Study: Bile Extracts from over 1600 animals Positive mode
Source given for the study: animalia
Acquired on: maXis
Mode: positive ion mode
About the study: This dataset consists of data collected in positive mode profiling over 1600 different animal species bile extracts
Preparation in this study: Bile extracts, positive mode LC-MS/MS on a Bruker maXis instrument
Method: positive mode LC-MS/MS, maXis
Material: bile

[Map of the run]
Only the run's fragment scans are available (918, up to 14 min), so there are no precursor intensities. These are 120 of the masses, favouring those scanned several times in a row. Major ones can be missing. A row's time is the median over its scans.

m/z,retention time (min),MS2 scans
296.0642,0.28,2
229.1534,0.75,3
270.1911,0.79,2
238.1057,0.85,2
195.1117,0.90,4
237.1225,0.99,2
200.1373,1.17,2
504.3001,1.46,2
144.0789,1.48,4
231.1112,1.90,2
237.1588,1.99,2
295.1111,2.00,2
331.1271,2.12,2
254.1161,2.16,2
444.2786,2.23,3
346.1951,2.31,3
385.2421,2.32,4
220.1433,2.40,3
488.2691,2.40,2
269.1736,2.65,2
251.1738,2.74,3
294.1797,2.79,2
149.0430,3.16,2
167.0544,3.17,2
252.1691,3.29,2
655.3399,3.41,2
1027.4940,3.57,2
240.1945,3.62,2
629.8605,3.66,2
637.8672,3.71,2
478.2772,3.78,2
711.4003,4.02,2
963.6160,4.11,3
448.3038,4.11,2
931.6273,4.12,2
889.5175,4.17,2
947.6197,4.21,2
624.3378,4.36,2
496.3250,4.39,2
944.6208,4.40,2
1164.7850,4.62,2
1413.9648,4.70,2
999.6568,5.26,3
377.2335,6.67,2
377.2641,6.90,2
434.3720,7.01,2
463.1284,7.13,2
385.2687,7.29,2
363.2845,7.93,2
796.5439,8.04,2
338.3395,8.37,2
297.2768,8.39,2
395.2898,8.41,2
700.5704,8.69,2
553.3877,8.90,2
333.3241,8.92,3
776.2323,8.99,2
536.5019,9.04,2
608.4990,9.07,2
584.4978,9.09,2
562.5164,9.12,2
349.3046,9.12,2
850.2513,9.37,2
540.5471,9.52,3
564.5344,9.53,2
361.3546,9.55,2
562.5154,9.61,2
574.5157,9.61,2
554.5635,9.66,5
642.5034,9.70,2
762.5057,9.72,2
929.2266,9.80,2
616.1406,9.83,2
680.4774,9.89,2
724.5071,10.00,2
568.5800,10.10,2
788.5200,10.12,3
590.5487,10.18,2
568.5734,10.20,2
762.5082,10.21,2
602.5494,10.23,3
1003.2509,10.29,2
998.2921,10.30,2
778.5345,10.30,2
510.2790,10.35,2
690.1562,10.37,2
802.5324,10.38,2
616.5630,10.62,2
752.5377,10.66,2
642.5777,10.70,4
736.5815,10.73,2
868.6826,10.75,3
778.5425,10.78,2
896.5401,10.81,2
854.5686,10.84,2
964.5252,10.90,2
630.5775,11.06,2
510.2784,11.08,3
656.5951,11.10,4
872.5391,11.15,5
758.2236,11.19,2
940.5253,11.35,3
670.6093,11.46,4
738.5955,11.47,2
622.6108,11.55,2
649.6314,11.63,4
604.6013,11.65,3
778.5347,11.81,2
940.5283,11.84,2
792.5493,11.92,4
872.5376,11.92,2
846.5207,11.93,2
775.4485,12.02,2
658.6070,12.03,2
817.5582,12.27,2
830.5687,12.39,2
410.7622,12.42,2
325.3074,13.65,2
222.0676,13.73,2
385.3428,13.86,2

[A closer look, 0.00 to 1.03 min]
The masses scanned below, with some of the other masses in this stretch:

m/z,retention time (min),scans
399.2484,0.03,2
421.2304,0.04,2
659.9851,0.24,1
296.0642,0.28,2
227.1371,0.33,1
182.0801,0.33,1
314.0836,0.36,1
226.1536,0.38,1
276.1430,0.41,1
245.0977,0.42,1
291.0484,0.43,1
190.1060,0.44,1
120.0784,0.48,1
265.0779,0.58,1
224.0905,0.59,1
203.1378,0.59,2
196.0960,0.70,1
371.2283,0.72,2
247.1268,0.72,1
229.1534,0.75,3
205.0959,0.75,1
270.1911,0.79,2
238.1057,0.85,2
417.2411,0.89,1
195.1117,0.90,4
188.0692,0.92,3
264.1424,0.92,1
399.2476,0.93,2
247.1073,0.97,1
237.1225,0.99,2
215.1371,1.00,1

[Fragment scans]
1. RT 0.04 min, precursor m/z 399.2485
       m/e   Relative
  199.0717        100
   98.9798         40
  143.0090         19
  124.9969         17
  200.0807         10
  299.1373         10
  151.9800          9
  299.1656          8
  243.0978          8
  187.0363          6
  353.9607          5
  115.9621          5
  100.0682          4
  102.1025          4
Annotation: Likely Tri(butoxyethyl)phosphate, CCCCOCCOP(=O)(OCCOCCCC)OCCOCCCC (C18H39O7P, [M+H]+). This scan alone may not settle the call. Confidence 0.74.
Peak formulas, by exact mass: 143.0090: C2H8O5P+; 199.0717: C6H16O5P+; 243.0978: C8H20O6P+
Possible structures for C18H39O7P [M+H]+ (probability): Tri(butoxyethyl)phosphate, CCCCOCCOP(=O)(OCCOCCCC)OCCOCCCC (0.74); something else (0.26)

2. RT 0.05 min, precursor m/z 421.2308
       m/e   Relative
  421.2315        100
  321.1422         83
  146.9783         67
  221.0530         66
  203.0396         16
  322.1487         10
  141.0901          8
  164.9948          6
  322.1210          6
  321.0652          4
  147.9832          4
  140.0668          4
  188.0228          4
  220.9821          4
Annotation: Ion C18H39NaO7P+, likely [M+Na]+ of C18H39O7P; structure open. Confidence 0.98.
Peak formulas, by exact mass: 141.0901: C8H13O2+; 221.0530: C6H15NaO5P+; 321.1422: C12H27NaO6P+; 421.2315: C18H39NaO7P+ precursor
Possible structures for C18H39O7P [M+Na]+ (probability): Tri(butoxyethyl)phosphate, CCCCOCCOP(=O)(OCCOCCCC)OCCOCCCC (0.17); something else (0.83)

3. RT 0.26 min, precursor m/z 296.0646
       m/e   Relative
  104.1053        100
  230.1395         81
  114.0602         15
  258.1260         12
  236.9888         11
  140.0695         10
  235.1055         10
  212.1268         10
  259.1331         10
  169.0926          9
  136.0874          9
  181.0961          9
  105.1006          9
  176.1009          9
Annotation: Likely Glycero-3-phosphocholine, C[N+](C)(C)CCOP(=O)([O-])OCC(O)CO (C8H20NO6P, [M+K]+). This scan alone may not settle the call. Confidence 0.80.
Peak formulas, by exact mass: 104.1053: C5H14NO+ choline; 140.0695: C7H10NO2+; 181.0961: C7H18O3P+; 236.9888: C5H11KO6P+
Possible structures for C8H20NO6P [M+K]+ (probability): Glycero-3-phosphocholine, C[N+](C)(C)CCOP(=O)([O-])OCC(O)CO (0.80); something else (0.20)

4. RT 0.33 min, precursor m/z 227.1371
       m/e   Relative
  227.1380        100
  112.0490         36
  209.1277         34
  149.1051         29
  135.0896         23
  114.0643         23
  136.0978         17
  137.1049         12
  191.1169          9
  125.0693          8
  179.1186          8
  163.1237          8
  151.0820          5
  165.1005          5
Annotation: Composition C11H19N2O3+; not identified further. This scan alone may not settle the call. Confidence 0.91.
Peak formulas, by exact mass: 125.0693: C6H9N2O+; 135.0896: C8H11N2+; 136.0978: C8H12N2+•; 149.1051: C9H13N2+; 165.1005: C9H13N2O+; 191.1169: C11H15N2O+; 209.1277: C11H17N2O2+; 227.1380: C11H19N2O3+ precursor

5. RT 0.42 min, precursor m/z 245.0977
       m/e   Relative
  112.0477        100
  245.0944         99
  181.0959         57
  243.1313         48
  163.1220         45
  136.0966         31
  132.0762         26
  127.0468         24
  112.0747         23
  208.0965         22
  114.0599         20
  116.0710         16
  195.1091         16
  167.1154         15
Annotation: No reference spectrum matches. No confident formula.

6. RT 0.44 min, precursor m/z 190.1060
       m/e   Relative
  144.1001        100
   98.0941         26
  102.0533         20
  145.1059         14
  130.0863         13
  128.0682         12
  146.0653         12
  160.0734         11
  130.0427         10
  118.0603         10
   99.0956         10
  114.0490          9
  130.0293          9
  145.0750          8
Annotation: Composition C8H16NO4+; not identified further. Confidence 1.00.
Peak formulas, by exact mass: 102.0533: C4H8NO2+; 144.1001: C7H14NO2+

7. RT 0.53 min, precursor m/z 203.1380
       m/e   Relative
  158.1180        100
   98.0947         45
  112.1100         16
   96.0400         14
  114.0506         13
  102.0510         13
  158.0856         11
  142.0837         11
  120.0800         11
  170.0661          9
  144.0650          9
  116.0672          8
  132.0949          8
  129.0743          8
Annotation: Composition C9H19N2O3+; not identified further. This scan alone may not settle the call.

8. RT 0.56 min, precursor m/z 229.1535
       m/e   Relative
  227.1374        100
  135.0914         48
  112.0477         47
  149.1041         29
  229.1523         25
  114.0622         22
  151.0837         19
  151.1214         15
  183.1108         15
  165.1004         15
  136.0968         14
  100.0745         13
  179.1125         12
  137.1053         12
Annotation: Tentative composition C11H21N2O3+. This scan alone may not settle the call.

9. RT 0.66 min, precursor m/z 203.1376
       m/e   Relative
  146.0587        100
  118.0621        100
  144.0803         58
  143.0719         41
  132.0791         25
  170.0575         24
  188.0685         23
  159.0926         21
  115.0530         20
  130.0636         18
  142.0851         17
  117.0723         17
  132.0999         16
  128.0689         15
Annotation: Composition C9H19N2O3+; not identified further. Much of the strong signal is not assigned to this ion.

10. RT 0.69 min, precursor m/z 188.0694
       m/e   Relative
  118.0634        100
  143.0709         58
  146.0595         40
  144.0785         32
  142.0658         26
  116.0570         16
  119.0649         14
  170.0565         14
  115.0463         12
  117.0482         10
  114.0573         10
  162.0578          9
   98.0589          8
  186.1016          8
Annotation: Composition C11H10NO2+; not identified further. Confidence 0.98.
Peak formulas, by exact mass: 118.0634: C8H8N+; 143.0709: C10H9N+•; 144.0785: C10H10N+; 146.0595: C9H8NO+

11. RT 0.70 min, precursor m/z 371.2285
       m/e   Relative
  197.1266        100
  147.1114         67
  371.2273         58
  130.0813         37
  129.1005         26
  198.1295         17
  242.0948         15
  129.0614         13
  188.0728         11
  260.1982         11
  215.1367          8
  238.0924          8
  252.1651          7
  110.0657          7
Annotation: Ion C17H31N4O5+, likely [M+H]+ of C17H30N4O5; structure open. This scan alone may not settle the call. Confidence 0.78.
Peak formulas, by exact mass: 129.1005: C6H13N2O+; 147.1114: C6H15N2O2+; 197.1266: C10H17N2O2+; 215.1367: C10H19N2O3+; 260.1982: C15H24N4+•; 371.2273: C17H31N4O5+ precursor
Possible structures for C17H30N4O5 [M+H]+ (probability): Pyroglutamylisoleucyllysine, CCC(C)C(NC(=O)C1CCC(=O)N1)C(=O)NC(CCCCN)C(=O)O (0.10); PyroGlu-Leu-Lys, CC(C)CC(NC(=O)C1CCC(=O)N1)C(=O)NC(CCCCN)C(=O)O (0.09); something else (0.81)

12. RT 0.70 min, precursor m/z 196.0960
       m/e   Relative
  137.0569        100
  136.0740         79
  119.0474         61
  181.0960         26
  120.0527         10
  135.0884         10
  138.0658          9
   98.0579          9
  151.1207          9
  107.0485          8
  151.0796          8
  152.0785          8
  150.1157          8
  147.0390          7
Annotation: Ion C10H14NO3+, likely [M+H]+ of C10H13NO3; structure open. Confidence 0.90.
Peak formulas, by exact mass: 107.0485: C7H7O+; 119.0474: C8H7O+; 136.0740: C8H10NO+
Possible structures for C10H13NO3 [M+H]+ (probability): Tyrosine methyl ester, COC(=O)C(N)Cc1ccc(O)cc1 (0.22); CC(=O)NCC=C1C=C(O)C(=O)CC1 (in silico) (0.03); CC(=O)NCCC1C=CC(=O)C(O)=C1 (in silico) (0.03); something else (0.72)

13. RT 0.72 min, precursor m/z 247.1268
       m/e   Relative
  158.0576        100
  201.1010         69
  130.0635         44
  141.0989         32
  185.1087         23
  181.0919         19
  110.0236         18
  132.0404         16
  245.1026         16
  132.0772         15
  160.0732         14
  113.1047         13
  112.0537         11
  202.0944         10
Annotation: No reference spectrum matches. No confident formula.

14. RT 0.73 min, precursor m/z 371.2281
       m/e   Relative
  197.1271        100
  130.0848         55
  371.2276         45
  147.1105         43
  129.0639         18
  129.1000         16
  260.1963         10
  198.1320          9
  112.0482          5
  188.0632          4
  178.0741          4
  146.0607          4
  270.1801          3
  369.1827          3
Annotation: Ion C17H31N4O5+, likely [M+H]+ of C17H30N4O5; structure open. Confidence 0.78.
Peak formulas, by exact mass: 129.0639: C5H9N2O2+; 129.1000: C6H13N2O+; 130.0848: C6H12NO2+; 147.1105: C6H15N2O2+; 197.1271: C10H17N2O2+; 371.2276: C17H31N4O5+ precursor
Possible structures for C17H30N4O5 [M+H]+ (probability): Pyroglutamylisoleucyllysine, CCC(C)C(NC(=O)C1CCC(=O)N1)C(=O)NC(CCCCN)C(=O)O (0.11); PyroGlu-Leu-Lys, CC(C)CC(NC(=O)C1CCC(=O)N1)C(=O)NC(CCCCN)C(=O)O (0.11); something else (0.78)

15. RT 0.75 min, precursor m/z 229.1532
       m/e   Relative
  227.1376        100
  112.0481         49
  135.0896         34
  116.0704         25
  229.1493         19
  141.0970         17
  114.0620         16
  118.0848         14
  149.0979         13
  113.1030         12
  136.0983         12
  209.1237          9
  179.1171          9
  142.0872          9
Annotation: Composition C11H21N2O3+; not identified further. This scan alone may not settle the call.

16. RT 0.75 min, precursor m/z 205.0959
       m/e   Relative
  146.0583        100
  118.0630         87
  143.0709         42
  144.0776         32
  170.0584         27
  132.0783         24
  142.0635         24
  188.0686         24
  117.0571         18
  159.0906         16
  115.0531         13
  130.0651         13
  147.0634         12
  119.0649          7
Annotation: [M+H]+ of Tryptophan (C11H12N2O2); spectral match. NC(Cc1c[nH]c2ccccc12)C(=O)O.
Peak formulas, by exact mass: 115.0531: C9H7+; 117.0571: C8H7N+•; 142.0635: C10H8N+; 143.0709: C10H9N+•; 146.0583: C9H8NO+; 159.0906: C10H11N2+ tryptophan immonium; 170.0584: C11H8NO+; 188.0686: C11H10NO2+

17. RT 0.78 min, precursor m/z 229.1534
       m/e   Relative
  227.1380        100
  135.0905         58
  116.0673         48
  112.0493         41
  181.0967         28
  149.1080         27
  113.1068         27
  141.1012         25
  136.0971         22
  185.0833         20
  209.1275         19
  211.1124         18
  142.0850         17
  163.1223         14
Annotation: Tentative composition C11H21N2O3+. This scan alone may not settle the call.

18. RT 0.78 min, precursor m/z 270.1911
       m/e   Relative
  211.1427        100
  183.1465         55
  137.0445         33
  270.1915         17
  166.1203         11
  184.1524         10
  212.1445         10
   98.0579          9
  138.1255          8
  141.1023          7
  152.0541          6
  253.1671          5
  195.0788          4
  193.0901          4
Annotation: Ion C12H24N5O2+, likely [M+H]+ of C12H23N5O2; structure open. This scan alone may not settle the call. Confidence 0.92.
Peak formulas, by exact mass: 137.0445: C5H5N4O+; 138.1255: C9H16N+; 166.1203: C10H16NO+; 211.1427: C11H19N2O2+; 270.1915: C12H24N5O2+ precursor
Possible structures for C12H23N5O2 [M+H]+ (probability): cyclo(L-Leu-Arg), CC(C)CC1NC(=O)C(CCCNC(=N)N)NC1=O (0.33); CCC(C)C1NC(=O)C(CCCNC(=N)N)NC1=O (in silico) (0.07); something else (0.60)

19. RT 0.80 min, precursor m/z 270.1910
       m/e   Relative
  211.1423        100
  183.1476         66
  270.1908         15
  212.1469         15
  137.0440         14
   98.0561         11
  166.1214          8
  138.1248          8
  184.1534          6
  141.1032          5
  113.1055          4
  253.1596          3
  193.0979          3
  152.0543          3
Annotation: Tentatively cyclo(L-Leu-Arg), CC(C)CC1NC(=O)C(CCCNC(=N)N)NC1=O or a related isomer (C12H23N5O2, [M+H]+). Confidence 0.50.
Peak formulas, by exact mass: 137.0440: C5H5N4O+; 166.1214: C10H16NO+; 183.1476: C10H19N2O+; 211.1423: C11H19N2O2+; 270.1908: C12H24N5O2+ precursor
Possible structures for C12H23N5O2 [M+H]+ (probability): cyclo(L-Leu-Arg), CC(C)CC1NC(=O)C(CCCNC(=N)N)NC1=O (0.36); CCC(C)C1NC(=O)C(CCCNC(=N)N)NC1=O (in silico) (0.08); something else (0.56)

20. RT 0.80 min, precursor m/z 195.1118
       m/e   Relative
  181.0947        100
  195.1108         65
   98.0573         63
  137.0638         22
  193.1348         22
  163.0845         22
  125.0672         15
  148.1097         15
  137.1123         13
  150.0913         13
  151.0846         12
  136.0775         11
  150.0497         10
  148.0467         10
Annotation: Tentative composition C10H15N2O2+.

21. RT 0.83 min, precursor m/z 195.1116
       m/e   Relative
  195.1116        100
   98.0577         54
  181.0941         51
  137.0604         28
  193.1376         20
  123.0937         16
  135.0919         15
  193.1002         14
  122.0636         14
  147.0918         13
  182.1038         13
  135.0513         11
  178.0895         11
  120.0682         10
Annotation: Tentative composition C10H15N2O2+. This scan alone may not settle the call.

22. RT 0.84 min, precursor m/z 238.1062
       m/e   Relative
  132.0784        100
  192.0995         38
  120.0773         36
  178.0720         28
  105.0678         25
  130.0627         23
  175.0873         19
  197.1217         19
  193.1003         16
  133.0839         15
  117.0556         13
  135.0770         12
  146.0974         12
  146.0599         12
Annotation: Composition C12H16NO4+; not identified further. This scan alone may not settle the call.

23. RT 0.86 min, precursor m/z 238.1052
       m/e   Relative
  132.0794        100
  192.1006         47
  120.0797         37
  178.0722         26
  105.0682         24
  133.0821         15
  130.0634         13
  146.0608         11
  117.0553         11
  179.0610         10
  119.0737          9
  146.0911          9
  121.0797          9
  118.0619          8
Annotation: Ion C12H16NO4+, likely [M+H]+ of C12H15NO4; structure open. Confidence 0.78.
Peak formulas, by exact mass: 105.0682: C8H9+; 117.0553: C8H7N+•; 120.0797: C8H10N+; 130.0634: C9H8N+; 132.0794: C9H10N+; 192.1006: C11H14NO2+

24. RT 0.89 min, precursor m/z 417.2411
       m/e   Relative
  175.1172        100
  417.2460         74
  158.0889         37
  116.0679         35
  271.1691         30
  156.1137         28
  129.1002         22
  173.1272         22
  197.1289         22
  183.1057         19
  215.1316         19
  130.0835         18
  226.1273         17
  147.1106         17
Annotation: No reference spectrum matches. No confident formula. Small ions: 147.1106 C6H15N2O2+.

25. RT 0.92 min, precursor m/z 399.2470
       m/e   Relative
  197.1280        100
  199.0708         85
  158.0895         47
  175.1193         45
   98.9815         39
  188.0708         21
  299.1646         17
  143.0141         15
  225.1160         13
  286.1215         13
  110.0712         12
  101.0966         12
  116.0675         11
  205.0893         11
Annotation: Tentatively Tri(butoxyethyl)phosphate, CCCCOCCOP(=O)(OCCOCCCC)OCCOCCCC (C18H39O7P, [M+H]+).

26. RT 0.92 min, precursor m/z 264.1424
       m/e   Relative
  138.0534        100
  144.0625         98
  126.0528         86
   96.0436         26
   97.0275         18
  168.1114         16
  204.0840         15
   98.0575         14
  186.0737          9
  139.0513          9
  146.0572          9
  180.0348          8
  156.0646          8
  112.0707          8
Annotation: Ion C11H22NO6+, likely [M+H]+ of C11H21NO6; structure open. Confidence 0.95.
Peak formulas, by exact mass: 96.0436: C5H6NO+; 97.0275: C5H5O2+; 126.0528: C6H8NO2+; 138.0534: C7H8NO2+; 186.0737: C8H12NO4+; 204.0840: C8H14NO5+
Possible structures for C11H21NO6 [M+H]+ (probability): CC(=O)NC1C(OC(C)C)OC(CO)C(O)C1O (0.45); CCCOC1OC(CO)C(O)C(O)C1NC(C)=O (0.17); something else (0.38)

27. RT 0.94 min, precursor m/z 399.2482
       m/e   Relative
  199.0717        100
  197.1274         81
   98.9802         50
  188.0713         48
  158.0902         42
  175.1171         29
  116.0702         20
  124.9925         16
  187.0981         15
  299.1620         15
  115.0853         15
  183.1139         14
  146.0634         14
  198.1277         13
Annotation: Composition C18H40O7P+; not identified further. This scan alone may not settle the call.

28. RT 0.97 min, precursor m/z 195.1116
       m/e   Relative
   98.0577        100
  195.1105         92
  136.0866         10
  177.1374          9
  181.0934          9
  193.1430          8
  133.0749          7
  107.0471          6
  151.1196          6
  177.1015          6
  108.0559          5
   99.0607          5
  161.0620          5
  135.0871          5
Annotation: Composition C10H15N2O2+; not identified further. Much of the strong signal is not assigned to this ion.

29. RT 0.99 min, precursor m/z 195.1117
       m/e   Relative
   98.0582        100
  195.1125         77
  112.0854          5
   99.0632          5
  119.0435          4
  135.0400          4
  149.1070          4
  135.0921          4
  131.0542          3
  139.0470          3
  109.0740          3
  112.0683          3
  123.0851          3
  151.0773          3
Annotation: Tentative composition C10H15N2O2+. Confidence 0.80.
Peak formulas, by exact mass: 98.0582: C5H8NO+; 195.1125: C10H15N2O2+ precursor

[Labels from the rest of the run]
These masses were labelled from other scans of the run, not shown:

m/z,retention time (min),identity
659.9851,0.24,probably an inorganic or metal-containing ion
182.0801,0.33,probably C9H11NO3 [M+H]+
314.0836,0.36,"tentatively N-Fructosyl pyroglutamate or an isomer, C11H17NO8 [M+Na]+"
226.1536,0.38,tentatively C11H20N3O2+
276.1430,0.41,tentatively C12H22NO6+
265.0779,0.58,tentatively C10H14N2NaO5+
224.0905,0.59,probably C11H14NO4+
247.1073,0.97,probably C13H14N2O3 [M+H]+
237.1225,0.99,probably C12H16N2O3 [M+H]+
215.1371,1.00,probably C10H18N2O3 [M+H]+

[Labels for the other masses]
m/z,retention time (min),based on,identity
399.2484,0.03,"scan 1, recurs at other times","likely Tri(butoxyethyl)phosphate, C18H39O7P [M+H]+, usually a lab contaminant (perhaps background, or a peak's tail)"
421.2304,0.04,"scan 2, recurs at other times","probably C18H39O7P [M+Na]+ (perhaps background, or a peak's tail)"
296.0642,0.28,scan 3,"likely Glycero-3-phosphocholine, C8H20NO6P [M+K]+"
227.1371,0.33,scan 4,probably C11H19N2O3+
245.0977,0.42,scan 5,not assigned
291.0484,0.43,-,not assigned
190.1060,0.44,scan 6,C8H16NO4+
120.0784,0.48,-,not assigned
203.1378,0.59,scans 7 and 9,probably C9H19N2O3+
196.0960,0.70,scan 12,probably C10H13NO3 [M+H]+
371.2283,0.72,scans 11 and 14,probably C17H30N4O5 [M+H]+
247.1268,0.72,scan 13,not assigned
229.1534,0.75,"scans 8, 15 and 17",tentatively C11H21N2O3+
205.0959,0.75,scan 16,"putatively Tryptophan, C11H12N2O2 [M+H]+"
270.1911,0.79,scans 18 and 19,"tentatively cyclo(L-Leu-Arg) or an isomer, C12H23N5O2 [M+H]+"
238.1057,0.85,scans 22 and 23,probably C12H15NO4 [M+H]+
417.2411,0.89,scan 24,not assigned
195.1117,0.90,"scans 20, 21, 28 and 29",tentatively C10H15N2O2+
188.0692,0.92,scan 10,C11H10NO2+
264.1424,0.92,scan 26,probably C11H21NO6 [M+H]+
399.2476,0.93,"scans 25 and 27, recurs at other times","tentatively Tri(butoxyethyl)phosphate, C18H39O7P [M+H]+, usually a lab contaminant (perhaps background, or a peak's tail)"